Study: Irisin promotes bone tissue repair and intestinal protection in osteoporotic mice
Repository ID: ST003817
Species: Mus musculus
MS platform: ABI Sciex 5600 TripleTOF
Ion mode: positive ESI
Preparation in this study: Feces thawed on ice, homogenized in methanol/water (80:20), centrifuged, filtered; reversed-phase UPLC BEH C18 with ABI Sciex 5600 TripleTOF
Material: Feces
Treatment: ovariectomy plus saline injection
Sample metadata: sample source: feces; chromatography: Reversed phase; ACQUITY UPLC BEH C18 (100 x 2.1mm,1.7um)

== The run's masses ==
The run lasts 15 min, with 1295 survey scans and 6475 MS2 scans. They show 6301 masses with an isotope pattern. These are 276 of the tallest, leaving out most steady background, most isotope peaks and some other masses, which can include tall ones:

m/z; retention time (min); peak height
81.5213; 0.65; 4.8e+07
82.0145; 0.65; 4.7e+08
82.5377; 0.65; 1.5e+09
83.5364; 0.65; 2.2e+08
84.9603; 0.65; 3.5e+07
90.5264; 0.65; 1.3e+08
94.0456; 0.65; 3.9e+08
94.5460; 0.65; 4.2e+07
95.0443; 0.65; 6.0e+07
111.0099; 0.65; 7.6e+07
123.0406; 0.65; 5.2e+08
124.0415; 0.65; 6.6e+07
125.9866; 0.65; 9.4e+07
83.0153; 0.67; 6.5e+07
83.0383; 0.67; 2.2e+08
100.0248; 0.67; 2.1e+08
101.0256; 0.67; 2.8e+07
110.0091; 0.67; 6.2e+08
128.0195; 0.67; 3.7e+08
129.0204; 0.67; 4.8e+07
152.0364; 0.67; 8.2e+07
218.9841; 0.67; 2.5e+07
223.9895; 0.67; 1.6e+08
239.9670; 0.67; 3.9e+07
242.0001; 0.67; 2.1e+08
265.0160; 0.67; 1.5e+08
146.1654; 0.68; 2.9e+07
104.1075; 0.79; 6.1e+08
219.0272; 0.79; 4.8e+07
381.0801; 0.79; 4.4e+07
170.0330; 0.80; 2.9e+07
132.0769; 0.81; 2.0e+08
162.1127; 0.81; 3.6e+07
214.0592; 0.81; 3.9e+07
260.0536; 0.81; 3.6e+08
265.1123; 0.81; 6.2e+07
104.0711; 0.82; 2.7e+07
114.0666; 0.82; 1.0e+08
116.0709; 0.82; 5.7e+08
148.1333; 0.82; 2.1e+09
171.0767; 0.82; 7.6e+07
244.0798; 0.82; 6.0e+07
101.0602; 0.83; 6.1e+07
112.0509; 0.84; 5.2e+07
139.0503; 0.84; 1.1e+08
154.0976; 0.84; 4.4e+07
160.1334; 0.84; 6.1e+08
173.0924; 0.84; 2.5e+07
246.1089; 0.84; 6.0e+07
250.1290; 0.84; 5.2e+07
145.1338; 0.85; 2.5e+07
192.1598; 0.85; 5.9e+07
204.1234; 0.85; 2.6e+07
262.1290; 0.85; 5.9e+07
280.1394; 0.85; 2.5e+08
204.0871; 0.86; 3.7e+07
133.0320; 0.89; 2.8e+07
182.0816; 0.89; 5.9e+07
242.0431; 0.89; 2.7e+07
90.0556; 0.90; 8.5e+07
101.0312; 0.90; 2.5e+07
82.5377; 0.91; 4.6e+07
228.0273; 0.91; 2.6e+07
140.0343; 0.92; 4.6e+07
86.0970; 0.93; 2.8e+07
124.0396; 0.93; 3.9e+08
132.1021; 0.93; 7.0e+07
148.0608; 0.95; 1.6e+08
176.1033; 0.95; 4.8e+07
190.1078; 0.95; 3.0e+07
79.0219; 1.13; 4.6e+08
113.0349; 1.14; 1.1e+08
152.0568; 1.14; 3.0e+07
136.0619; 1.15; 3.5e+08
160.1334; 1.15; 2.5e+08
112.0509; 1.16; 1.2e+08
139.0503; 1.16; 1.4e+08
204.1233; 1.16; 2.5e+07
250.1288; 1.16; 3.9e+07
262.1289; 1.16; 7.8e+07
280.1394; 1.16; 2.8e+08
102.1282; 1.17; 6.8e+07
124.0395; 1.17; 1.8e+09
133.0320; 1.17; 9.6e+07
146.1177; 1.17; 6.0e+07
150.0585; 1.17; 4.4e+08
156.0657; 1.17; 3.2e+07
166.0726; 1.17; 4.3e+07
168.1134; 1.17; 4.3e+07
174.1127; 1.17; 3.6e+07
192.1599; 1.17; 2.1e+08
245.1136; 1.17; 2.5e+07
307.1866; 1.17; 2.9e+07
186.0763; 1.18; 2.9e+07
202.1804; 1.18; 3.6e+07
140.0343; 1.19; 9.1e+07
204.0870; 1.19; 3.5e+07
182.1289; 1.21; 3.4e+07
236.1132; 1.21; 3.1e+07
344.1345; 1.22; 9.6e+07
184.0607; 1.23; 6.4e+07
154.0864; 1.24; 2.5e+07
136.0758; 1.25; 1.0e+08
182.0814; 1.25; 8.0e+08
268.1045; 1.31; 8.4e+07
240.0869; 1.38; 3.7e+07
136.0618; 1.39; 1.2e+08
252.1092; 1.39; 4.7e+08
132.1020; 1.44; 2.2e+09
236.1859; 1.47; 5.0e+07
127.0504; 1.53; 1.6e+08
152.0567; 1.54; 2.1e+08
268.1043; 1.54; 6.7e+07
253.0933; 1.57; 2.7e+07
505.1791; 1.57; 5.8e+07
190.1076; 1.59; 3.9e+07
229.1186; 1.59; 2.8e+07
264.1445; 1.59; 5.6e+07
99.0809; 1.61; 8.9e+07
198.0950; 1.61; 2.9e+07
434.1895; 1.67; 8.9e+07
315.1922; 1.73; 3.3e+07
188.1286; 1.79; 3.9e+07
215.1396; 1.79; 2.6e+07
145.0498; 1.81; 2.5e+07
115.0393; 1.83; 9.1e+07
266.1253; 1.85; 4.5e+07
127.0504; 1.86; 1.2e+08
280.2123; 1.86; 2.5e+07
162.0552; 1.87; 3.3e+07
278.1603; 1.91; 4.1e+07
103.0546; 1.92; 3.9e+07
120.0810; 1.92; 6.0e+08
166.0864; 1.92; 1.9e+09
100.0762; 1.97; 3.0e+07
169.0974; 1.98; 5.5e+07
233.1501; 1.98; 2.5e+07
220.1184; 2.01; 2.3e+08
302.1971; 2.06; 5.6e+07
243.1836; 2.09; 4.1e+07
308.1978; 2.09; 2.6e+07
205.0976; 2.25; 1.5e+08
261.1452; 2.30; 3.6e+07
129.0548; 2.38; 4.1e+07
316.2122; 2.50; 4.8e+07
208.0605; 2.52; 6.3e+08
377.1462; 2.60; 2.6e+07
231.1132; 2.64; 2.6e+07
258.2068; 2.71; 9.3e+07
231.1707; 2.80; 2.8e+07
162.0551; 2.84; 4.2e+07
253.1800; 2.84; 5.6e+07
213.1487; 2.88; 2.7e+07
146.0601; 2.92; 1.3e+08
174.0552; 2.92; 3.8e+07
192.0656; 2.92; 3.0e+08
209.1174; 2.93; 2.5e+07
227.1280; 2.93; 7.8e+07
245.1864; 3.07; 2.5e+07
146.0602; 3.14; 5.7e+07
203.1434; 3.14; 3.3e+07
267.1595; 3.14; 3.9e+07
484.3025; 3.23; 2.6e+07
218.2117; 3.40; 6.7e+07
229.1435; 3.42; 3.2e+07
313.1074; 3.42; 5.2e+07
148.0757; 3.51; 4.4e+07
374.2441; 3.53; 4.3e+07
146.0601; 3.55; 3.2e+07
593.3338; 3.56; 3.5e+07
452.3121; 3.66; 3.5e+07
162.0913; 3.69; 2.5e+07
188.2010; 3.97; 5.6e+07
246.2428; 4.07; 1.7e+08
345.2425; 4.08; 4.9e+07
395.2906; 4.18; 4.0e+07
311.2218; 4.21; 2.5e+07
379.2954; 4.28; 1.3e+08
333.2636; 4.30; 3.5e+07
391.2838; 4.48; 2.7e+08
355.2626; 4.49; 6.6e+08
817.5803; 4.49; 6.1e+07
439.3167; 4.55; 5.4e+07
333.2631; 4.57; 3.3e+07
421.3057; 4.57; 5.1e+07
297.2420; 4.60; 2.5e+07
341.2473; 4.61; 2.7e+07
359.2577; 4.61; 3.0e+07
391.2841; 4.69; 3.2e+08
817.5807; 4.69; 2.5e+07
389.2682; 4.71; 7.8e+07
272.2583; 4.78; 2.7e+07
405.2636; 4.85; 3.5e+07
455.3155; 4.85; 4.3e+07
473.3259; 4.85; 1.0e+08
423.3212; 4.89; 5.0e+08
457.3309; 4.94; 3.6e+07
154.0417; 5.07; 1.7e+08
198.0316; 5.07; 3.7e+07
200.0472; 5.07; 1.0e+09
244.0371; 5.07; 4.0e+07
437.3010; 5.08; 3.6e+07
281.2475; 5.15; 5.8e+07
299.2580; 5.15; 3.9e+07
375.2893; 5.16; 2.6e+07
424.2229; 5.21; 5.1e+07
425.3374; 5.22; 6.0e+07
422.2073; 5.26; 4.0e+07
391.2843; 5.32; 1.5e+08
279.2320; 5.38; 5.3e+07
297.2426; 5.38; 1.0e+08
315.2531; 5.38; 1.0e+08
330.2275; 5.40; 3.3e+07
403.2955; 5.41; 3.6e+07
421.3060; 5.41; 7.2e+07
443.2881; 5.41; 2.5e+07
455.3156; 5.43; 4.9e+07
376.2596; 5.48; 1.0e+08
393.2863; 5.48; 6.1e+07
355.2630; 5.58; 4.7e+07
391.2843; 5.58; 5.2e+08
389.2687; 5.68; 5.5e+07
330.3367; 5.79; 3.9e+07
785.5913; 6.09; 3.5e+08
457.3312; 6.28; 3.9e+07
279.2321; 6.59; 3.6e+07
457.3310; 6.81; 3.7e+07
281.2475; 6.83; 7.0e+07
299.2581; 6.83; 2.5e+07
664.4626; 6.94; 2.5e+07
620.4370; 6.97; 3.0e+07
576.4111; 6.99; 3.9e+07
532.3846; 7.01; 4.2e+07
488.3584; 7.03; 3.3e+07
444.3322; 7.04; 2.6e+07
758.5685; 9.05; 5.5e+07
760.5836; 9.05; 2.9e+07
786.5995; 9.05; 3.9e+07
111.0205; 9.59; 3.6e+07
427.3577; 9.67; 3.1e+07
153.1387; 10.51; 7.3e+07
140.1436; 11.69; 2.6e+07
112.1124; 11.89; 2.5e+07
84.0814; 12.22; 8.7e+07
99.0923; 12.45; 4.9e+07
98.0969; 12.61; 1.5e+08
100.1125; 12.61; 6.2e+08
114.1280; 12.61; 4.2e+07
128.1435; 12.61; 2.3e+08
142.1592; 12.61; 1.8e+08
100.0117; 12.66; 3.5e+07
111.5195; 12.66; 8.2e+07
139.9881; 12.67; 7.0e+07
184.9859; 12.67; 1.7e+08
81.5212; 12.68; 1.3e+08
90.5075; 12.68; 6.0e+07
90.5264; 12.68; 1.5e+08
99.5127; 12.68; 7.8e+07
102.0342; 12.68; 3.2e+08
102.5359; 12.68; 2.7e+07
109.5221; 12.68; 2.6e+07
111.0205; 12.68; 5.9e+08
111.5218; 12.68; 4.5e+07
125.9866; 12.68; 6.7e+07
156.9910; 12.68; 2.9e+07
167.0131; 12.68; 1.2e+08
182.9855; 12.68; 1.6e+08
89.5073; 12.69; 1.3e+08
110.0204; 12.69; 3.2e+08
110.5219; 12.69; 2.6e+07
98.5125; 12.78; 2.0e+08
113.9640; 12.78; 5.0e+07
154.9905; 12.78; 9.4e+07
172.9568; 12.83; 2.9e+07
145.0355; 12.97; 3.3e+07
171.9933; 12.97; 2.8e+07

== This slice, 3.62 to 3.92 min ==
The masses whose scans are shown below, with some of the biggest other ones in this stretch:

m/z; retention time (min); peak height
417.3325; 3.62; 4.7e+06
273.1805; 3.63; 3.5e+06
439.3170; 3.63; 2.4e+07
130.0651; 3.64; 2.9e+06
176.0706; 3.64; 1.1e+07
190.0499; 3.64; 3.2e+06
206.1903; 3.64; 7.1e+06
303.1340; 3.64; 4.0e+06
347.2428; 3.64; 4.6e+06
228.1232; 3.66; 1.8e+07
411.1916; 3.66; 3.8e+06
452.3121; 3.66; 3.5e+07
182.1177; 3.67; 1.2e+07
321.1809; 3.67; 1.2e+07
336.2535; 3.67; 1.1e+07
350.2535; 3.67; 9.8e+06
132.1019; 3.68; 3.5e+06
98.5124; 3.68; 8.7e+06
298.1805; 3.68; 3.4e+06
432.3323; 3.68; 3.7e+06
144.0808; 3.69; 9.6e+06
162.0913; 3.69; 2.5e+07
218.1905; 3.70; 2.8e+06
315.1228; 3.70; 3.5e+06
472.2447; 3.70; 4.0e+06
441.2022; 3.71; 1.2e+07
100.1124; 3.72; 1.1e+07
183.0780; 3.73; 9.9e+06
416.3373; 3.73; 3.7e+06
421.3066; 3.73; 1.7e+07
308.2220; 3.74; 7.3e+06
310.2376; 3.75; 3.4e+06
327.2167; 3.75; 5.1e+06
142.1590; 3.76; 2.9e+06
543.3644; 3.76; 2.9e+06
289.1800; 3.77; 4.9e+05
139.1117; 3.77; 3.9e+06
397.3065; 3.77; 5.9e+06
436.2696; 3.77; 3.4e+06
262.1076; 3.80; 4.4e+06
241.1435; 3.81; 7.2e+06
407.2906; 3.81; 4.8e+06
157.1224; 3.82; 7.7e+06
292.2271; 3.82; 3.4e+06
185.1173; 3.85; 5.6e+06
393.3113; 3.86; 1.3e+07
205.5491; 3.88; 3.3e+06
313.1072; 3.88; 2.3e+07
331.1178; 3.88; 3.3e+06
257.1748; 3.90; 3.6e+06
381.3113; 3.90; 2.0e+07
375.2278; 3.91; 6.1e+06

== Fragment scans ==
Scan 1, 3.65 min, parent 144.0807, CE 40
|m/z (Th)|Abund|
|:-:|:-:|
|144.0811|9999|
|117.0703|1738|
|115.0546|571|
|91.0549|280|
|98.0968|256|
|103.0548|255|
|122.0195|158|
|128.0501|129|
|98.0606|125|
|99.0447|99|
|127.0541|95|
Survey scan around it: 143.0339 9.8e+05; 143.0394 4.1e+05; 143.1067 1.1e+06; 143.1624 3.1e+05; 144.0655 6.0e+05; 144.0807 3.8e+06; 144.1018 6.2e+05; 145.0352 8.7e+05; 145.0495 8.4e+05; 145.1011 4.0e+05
Assigned product ions: 117.0703 C9H9+, 115.0546 C9H7+, 103.0548 C8H7+, 91.0549 C7H7+. Ion formula C10H10N+; adduct and structure open.

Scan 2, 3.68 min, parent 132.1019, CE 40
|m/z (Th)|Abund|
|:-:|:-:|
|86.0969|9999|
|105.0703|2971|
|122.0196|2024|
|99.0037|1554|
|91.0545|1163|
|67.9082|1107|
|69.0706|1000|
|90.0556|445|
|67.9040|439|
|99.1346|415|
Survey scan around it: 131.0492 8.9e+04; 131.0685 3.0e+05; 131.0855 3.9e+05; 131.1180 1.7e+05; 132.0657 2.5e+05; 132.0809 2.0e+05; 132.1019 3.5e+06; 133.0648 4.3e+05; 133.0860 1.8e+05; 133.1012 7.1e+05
Assigned product ions: 86.0969 C5H12N+, 69.0706 C5H9+. Likely formula C6H13NO2 ([M+H]+, ion C6H14NO2+). Likely class: Carboxylic acids and derivatives.
Ranked candidates for C6H13NO2 [M+H]+: Leucine, CC(C)CC(N)C(=O)O: 0.15; Isoleucine, CCC(C)C(N)C(=O)O: 0.04; Norleucine, CCCCC(N)C(=O)O: 0.04; other: 0.77

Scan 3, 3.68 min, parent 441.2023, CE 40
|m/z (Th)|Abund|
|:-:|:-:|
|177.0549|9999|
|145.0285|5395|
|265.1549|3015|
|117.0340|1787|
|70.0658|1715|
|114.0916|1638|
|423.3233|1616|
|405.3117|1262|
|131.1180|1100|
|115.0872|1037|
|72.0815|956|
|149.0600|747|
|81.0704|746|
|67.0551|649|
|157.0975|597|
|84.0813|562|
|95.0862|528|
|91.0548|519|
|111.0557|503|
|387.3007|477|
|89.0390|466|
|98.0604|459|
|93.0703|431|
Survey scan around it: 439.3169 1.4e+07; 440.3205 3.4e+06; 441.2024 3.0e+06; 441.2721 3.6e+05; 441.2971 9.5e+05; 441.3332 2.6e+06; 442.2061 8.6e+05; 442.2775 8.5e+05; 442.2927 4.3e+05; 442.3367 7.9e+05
Assigned product ions: 265.1549 C14H21N2O3+, 177.0549 C10H9O3+, 145.0285 C9H5O2+, 117.0340 C8H5O+. [M+H]+ of C24H28N2O6, probably Diferuloyl putrescine, COc1cc(C=CC(=O)NCCCCNC(=O)C=Cc2ccc(O)c(OC)c2)ccc1O. Likely class: Cinnamic acids and derivatives. The spectrum may be mixed.
Ranked candidates for C24H28N2O6 [M+H]+: Diferuloyl putrescine, COc1cc(C=CC(=O)NCCCCNC(=O)C=Cc2ccc(O)c(OC)c2)ccc1O: 0.80; other: 0.20

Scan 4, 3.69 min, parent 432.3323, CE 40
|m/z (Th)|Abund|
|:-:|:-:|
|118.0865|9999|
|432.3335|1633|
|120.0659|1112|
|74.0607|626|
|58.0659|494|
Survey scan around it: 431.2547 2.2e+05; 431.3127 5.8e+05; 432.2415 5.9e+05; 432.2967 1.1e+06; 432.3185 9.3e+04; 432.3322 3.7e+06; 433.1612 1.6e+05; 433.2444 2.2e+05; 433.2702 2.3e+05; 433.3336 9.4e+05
Tentative formulas, best first: C23H46NO6+, score 0.89. Assuming C23H46NO6+: fragment formulas: 120.0659 C4H10NO3+, 118.0865 C5H12NO2+, 74.0607 C3H8NO+, 58.0659 C3H8N+.

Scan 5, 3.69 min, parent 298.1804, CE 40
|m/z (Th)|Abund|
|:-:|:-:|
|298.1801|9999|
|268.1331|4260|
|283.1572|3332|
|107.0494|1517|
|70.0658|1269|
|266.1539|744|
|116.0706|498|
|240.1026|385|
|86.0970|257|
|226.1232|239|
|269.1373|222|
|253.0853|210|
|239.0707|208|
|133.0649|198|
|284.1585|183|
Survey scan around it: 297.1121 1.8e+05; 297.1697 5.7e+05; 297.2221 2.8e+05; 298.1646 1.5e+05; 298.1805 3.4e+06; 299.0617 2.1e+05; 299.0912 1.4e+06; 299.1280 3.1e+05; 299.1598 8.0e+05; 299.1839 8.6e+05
Peaks explained: 268.1331 C17H18NO2+, 266.1539 C18H20NO+, 240.1026 C15H14NO2+, 116.0706 C5H10NO2+, 107.0494 C7H7O+, 70.0658 C4H8N+. Ion formula C19H24NO2+; adduct and structure open.

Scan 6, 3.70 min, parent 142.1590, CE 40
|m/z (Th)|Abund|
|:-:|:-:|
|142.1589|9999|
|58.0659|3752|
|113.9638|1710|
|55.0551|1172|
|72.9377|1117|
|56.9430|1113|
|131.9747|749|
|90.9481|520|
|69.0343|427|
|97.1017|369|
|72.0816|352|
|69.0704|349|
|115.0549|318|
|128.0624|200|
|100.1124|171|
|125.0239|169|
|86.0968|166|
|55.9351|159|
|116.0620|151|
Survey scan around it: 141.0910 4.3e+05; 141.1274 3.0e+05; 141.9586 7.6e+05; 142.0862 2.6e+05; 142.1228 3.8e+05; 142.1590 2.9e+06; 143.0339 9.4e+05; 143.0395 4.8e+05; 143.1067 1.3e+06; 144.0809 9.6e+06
Fragments: 100.1124 C6H14N+, 97.1017 C7H13+, 72.0816 C4H10N+, 69.0704 C5H9+, 58.0659 C3H8N+, 55.0551 C4H7+. Ion formula C9H20N+; adduct and structure open.

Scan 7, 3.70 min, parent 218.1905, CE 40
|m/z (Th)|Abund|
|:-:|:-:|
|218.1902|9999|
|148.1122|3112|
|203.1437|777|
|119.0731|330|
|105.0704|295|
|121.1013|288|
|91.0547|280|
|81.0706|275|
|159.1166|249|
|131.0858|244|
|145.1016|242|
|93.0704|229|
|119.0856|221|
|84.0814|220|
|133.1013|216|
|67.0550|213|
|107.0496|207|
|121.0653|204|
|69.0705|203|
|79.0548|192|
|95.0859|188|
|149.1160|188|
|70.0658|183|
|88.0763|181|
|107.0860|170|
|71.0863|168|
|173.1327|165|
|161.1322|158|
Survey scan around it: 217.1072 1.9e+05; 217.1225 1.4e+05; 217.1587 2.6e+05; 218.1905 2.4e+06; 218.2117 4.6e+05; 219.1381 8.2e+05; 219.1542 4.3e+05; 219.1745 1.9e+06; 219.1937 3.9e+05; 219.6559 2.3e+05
Fragment formulas: 148.1122 C10H14N+, 121.1013 C9H13+, 105.0704 C8H9+. Ion formula C15H24N+; adduct and structure open.

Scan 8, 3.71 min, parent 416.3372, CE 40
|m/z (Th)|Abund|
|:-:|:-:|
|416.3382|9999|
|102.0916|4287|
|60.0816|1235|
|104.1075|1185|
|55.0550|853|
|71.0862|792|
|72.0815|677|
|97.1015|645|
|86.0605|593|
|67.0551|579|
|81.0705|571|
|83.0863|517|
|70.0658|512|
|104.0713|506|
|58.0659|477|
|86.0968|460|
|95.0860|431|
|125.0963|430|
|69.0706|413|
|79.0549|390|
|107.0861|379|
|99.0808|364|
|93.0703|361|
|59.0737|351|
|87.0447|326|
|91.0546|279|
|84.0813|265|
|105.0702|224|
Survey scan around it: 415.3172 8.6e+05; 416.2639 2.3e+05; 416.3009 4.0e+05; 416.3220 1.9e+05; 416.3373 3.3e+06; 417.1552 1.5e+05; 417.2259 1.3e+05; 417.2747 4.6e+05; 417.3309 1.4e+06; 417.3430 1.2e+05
Peaks explained: 102.0916 C5H12NO+, 60.0816 C3H10N+. Tentative composition C23H46NO5+.

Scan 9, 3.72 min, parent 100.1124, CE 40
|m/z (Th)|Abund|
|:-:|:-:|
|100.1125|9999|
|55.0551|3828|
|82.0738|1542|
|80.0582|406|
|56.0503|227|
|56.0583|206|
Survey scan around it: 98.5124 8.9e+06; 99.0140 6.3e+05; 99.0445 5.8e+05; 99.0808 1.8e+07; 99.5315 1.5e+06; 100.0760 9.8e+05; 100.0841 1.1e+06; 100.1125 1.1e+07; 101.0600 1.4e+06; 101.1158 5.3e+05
Fragment formulas: 56.0503 C3H6N+, 55.0551 C4H7+. Ion formula C6H14N+; adduct and structure open.

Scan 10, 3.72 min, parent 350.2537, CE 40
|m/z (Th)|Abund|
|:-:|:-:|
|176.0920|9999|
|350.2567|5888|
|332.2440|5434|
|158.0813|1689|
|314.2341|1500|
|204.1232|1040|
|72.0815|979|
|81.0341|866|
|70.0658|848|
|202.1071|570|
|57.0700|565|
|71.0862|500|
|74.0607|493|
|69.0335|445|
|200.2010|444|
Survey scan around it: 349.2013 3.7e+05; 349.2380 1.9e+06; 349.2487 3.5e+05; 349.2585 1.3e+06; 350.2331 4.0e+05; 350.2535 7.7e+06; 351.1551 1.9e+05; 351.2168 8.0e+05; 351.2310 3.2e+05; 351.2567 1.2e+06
Fragment formulas: 332.2440 C17H34NO5+, 314.2341 C17H32NO4+, 176.0920 C7H14NO4+, 158.0813 C7H12NO3+. Likely formula C17H35NO6 ([M+H]+, ion C17H36NO6+).
Ranked candidates for C17H35NO6 [M+H]+: CCCCCCCCOCCCN1C(O)C(O)C(O)C(O)C1CO (in silico): 0.10; other: 0.90

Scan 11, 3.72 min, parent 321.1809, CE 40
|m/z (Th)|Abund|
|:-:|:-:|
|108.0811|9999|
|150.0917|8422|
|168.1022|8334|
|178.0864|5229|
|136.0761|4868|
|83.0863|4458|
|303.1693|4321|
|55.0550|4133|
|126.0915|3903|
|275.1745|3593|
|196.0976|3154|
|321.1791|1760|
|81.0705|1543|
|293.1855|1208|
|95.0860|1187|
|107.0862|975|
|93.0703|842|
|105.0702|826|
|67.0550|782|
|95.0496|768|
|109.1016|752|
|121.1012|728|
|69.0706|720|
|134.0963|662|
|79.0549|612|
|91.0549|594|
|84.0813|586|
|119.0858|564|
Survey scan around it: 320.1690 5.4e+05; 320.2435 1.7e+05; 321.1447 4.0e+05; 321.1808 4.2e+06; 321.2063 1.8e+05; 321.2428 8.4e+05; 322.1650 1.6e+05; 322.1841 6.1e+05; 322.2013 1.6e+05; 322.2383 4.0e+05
Likely formula C17H24N2O4 ([M+H]+, ion C17H25N2O4+). This scan alone may not settle the call.

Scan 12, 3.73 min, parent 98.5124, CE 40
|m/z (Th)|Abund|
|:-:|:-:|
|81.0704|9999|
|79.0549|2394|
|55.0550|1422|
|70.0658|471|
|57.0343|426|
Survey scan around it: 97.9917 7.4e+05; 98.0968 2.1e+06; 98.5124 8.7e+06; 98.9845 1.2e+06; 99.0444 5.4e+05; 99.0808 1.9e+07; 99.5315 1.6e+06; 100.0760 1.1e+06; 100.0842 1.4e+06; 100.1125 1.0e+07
Unknown. The spectrum may be mixed.

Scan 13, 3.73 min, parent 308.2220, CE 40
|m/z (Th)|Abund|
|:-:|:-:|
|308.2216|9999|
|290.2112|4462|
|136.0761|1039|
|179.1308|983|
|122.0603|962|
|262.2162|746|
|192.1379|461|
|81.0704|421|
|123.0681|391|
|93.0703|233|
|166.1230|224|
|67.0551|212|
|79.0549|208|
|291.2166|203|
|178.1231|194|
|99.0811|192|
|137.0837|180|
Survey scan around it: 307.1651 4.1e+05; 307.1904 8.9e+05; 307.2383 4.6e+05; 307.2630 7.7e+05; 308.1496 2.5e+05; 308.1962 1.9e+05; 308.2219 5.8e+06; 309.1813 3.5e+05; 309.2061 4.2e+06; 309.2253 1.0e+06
Fragment formulas: 290.2112 C18H28NO2+, 136.0761 C8H10NO+, 122.0603 C7H8NO+. Likely formula C18H29NO3 ([M+H]+, ion C18H30NO3+). Likely class: Pyridines and derivatives.
Ranked candidates for C18H29NO3 [M+H]+: 1-hydroxy-12-(5-hydroxy-6-methylpyridin-2-yl)dodecan-6-one, Cc1nc(CCCCCCC(=O)CCCCCO)ccc1O: 0.07; CCCCCc1nc(CCCCCCCC(=O)O)ccc1O (in silico): 0.06; other: 0.87

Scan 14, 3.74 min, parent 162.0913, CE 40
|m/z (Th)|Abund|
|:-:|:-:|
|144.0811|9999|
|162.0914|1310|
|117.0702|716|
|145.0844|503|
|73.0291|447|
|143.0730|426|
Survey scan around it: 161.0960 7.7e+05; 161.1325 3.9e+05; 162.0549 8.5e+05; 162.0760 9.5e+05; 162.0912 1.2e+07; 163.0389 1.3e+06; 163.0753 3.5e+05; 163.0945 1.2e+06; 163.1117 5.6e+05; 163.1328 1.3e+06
Assigned ions: 144.0811 C10H10N+, 117.0702 C9H9+. Likely formula C10H11NO ([M+H]+, ion C10H12NO+). Likely class: Indoles and derivatives.
Ranked candidates for C10H11NO [M+H]+: Indole-3-ethanol, OCCc1c[nH]c2ccccc12: 0.32; 2-(2H-isoindol-5-yl)ethanol, OCCc1ccc2c[nH]cc2c1: 0.03; other: 0.65

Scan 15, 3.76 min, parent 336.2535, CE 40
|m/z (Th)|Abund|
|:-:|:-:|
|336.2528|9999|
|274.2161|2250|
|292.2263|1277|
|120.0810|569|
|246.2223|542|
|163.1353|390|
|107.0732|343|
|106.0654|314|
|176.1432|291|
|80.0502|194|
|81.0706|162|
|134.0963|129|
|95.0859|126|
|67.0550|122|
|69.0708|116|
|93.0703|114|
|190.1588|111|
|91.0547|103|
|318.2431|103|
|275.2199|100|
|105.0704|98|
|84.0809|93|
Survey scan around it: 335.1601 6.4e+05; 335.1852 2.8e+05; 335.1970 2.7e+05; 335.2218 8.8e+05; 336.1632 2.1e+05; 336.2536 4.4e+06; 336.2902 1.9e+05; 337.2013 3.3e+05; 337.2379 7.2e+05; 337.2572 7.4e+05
Ion formula C20H34NO3+; adduct and structure open.

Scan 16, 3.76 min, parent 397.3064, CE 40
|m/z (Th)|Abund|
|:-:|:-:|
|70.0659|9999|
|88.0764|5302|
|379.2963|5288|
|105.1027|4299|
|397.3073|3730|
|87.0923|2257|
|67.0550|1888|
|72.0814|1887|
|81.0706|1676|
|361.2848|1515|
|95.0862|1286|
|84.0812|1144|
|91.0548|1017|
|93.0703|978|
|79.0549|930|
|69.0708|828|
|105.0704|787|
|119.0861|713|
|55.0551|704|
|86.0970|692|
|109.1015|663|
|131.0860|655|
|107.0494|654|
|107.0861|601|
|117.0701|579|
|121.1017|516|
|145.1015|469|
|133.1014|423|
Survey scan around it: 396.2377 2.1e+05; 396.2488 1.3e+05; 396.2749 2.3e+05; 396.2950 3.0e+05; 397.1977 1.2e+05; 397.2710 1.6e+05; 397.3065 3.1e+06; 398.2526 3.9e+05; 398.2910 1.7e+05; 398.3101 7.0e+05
Fragments: 379.2963 C22H39N2O3+, 105.1027 C4H13N2O+, 88.0764 C4H10NO+, 70.0659 C4H8N+. Ion formula C22H41N2O4+; adduct and structure open. Possibly formed in the source.

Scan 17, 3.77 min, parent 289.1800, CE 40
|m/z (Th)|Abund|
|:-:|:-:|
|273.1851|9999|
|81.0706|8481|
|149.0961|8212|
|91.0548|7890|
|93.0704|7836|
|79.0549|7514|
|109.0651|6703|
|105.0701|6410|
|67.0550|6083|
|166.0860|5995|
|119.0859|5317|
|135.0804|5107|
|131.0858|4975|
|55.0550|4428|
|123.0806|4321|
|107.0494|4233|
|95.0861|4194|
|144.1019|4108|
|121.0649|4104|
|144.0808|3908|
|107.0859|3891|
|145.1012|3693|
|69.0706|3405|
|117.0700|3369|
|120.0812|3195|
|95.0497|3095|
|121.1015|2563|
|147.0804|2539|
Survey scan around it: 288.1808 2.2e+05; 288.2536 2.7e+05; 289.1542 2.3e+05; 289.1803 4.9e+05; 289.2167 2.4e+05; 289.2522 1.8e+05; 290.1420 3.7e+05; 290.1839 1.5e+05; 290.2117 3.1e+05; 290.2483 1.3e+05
Fragments with one fitting formula: 105.0701 C8H9+, 93.0704 C7H9+, 91.0548 C7H7+, 81.0706 C6H9+, 79.0549 C6H7+. Often a marker: 91.0548 (benzyl or tropylium); isomers are possible. The spectrum may be mixed.

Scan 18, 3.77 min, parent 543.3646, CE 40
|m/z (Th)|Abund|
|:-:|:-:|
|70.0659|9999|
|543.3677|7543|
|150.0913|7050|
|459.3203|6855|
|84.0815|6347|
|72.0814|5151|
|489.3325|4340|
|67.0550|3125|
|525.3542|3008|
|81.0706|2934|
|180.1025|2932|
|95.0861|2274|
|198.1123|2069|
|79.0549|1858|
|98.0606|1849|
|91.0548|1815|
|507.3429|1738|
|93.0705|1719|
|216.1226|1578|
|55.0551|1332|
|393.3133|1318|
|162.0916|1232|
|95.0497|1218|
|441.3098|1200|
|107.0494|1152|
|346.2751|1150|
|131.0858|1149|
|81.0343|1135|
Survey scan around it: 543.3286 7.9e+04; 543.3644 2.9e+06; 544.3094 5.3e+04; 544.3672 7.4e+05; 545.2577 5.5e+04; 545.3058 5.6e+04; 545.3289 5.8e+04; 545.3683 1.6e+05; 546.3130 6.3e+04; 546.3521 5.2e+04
Fragments: 489.3325 C28H45N2O5+, 150.0913 C9H12NO+, 84.0815 C5H10N+, 72.0814 C4H10N+, 70.0659 C4H8N+, 67.0550 C5H7+. Tentative composition C28H51N2O8+.

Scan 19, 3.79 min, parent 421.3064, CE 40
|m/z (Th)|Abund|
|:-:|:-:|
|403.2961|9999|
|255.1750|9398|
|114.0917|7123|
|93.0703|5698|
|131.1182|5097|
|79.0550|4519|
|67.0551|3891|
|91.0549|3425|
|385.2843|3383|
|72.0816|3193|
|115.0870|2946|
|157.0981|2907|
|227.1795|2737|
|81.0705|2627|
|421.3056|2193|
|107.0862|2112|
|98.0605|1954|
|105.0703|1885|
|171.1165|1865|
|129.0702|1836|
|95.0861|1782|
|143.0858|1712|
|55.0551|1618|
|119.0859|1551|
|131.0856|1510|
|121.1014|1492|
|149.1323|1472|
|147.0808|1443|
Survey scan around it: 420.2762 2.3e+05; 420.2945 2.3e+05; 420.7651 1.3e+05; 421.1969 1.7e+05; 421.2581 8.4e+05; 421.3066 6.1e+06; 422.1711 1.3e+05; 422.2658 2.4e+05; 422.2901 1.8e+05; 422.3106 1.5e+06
Tentative composition C24H41N2O4+. The call may need more than this one scan.

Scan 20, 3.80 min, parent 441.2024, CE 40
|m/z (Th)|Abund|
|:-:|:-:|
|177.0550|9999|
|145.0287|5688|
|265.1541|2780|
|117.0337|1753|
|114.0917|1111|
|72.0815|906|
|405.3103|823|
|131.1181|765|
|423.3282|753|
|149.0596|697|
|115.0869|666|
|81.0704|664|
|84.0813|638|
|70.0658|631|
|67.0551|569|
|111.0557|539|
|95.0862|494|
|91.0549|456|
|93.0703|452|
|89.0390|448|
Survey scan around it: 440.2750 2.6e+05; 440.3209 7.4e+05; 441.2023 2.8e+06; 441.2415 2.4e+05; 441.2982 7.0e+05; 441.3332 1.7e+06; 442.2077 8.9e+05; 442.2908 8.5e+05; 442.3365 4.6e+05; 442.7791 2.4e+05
Fragments: 177.0550 C10H9O3+, 145.0287 C9H5O2+, 131.1181 C6H15N2O+, 117.0337 C8H5O+, 114.0917 C6H12NO+, 72.0815 C4H10N+. [M+H]+ of C24H28N2O6, probably Diferuloyl putrescine, COc1cc(C=CC(=O)NCCCCNC(=O)C=Cc2ccc(O)c(OC)c2)ccc1O. Likely class: Cinnamic acids and derivatives. The spectrum may be mixed.
Ranked candidates for C24H28N2O6 [M+H]+: Diferuloyl putrescine, COc1cc(C=CC(=O)NCCCCNC(=O)C=Cc2ccc(O)c(OC)c2)ccc1O: 0.82; other: 0.18

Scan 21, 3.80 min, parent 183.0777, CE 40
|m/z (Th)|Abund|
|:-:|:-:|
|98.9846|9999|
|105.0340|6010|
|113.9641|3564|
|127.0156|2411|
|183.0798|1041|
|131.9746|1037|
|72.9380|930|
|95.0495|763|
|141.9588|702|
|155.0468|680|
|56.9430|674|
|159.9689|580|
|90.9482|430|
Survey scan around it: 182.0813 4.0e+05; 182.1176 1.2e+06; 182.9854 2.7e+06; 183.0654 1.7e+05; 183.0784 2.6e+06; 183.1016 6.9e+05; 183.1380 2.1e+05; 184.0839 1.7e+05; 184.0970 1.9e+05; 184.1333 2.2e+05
Best structure, with high confidence: Triethyl phosphate, CCOP(=O)(OCC)OCC (C6H15O4P, [M+H]+). Likely class: Organic phosphoric acids and derivatives. This scan alone may not settle the call. The spectrum may be mixed.
Ranked candidates for C6H15O4P [M+H]+: Triethyl phosphate, CCOP(=O)(OCC)OCC: 0.91; other: 0.09

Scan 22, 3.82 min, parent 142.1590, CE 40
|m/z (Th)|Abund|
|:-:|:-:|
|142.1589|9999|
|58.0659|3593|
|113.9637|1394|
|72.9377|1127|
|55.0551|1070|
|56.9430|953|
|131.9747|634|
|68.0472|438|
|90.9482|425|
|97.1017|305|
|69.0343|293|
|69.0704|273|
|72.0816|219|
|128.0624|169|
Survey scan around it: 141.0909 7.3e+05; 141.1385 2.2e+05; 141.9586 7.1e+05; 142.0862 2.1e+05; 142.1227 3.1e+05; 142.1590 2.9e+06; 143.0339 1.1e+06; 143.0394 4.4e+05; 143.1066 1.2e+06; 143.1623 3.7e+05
Peaks explained: 97.1017 C7H13+, 69.0704 C5H9+, 58.0659 C3H8N+, 55.0551 C4H7+. Ion formula C9H20N+; adduct and structure open.

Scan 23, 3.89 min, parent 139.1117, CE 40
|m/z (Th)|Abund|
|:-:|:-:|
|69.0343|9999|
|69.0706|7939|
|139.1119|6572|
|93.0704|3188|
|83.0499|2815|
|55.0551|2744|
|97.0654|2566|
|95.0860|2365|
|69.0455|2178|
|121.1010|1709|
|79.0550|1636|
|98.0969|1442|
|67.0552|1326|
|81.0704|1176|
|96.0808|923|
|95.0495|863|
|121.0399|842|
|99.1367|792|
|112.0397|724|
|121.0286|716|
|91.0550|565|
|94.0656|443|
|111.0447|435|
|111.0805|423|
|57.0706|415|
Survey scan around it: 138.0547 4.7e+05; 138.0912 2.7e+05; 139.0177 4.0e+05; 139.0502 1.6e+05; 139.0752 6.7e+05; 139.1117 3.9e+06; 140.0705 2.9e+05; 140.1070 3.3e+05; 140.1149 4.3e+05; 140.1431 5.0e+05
Ion formula C9H15O+; adduct and structure open. Possibly formed in the source.

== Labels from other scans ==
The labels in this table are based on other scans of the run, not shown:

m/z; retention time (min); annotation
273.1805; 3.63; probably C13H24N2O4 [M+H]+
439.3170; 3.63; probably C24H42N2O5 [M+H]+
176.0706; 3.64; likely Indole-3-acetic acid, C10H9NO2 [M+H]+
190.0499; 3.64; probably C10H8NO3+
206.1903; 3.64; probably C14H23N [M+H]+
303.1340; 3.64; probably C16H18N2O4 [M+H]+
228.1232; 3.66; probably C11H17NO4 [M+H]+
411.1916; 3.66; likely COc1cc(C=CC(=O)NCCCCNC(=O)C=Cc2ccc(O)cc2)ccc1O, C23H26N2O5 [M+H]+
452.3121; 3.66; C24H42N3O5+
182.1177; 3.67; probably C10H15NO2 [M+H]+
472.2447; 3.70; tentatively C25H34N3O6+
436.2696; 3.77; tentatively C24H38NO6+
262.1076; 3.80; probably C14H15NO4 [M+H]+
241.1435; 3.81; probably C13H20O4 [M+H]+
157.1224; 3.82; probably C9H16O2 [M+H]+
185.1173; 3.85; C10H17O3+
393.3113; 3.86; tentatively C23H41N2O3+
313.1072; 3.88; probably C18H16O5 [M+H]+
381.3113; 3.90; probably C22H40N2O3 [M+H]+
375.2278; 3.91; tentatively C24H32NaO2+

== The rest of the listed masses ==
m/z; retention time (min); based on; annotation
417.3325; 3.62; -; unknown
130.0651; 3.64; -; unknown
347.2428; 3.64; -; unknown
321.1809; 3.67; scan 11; probably C17H24N2O4 [M+H]+
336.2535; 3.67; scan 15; probably C20H34NO3+
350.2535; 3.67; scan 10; probably C17H35NO6 [M+H]+
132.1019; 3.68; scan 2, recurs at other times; probably C6H13NO2 [M+H]+ (perhaps background, or a peak's tail)
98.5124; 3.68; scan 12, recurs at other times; unknown (perhaps background, or a peak's tail)
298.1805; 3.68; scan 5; C19H24NO2+
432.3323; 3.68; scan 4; unknown
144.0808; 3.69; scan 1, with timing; C10H10N+, probably an in-source fragment of the molecule that gives 162.0913 (C10H11NO)
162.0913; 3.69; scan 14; probably C10H11NO [M+H]+
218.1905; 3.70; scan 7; C15H24N+
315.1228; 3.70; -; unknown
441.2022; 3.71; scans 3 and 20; likely Diferuloyl putrescine, C24H28N2O6 [M+H]+ (the spectrum may be mixed)
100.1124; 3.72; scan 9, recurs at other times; C6H14N+ (perhaps background, or a peak's tail)
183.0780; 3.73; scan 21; likely Triethyl phosphate, C6H15O4P [M+H]+ (the spectrum may be mixed), usually a lab contaminant
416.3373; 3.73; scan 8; tentatively C23H46NO5+
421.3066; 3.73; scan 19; tentatively C24H41N2O4+
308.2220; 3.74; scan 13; probably C18H29NO3 [M+H]+
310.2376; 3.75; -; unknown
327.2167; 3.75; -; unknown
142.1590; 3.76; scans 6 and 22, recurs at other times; probably C9H20N+ (perhaps background, or a peak's tail)
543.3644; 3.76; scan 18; tentatively C28H51N2O8+
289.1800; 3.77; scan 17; unknown
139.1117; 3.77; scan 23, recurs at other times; C9H15O+ (perhaps background, or a peak's tail)
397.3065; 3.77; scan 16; C22H41N2O4+
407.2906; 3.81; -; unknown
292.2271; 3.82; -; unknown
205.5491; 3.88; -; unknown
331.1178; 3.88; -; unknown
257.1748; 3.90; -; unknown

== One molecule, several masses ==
- At 3.69 min, 2 masses probably come from one molecule, C10H11NO: 162.0913 [M+H]+ and 144.0808 fragment.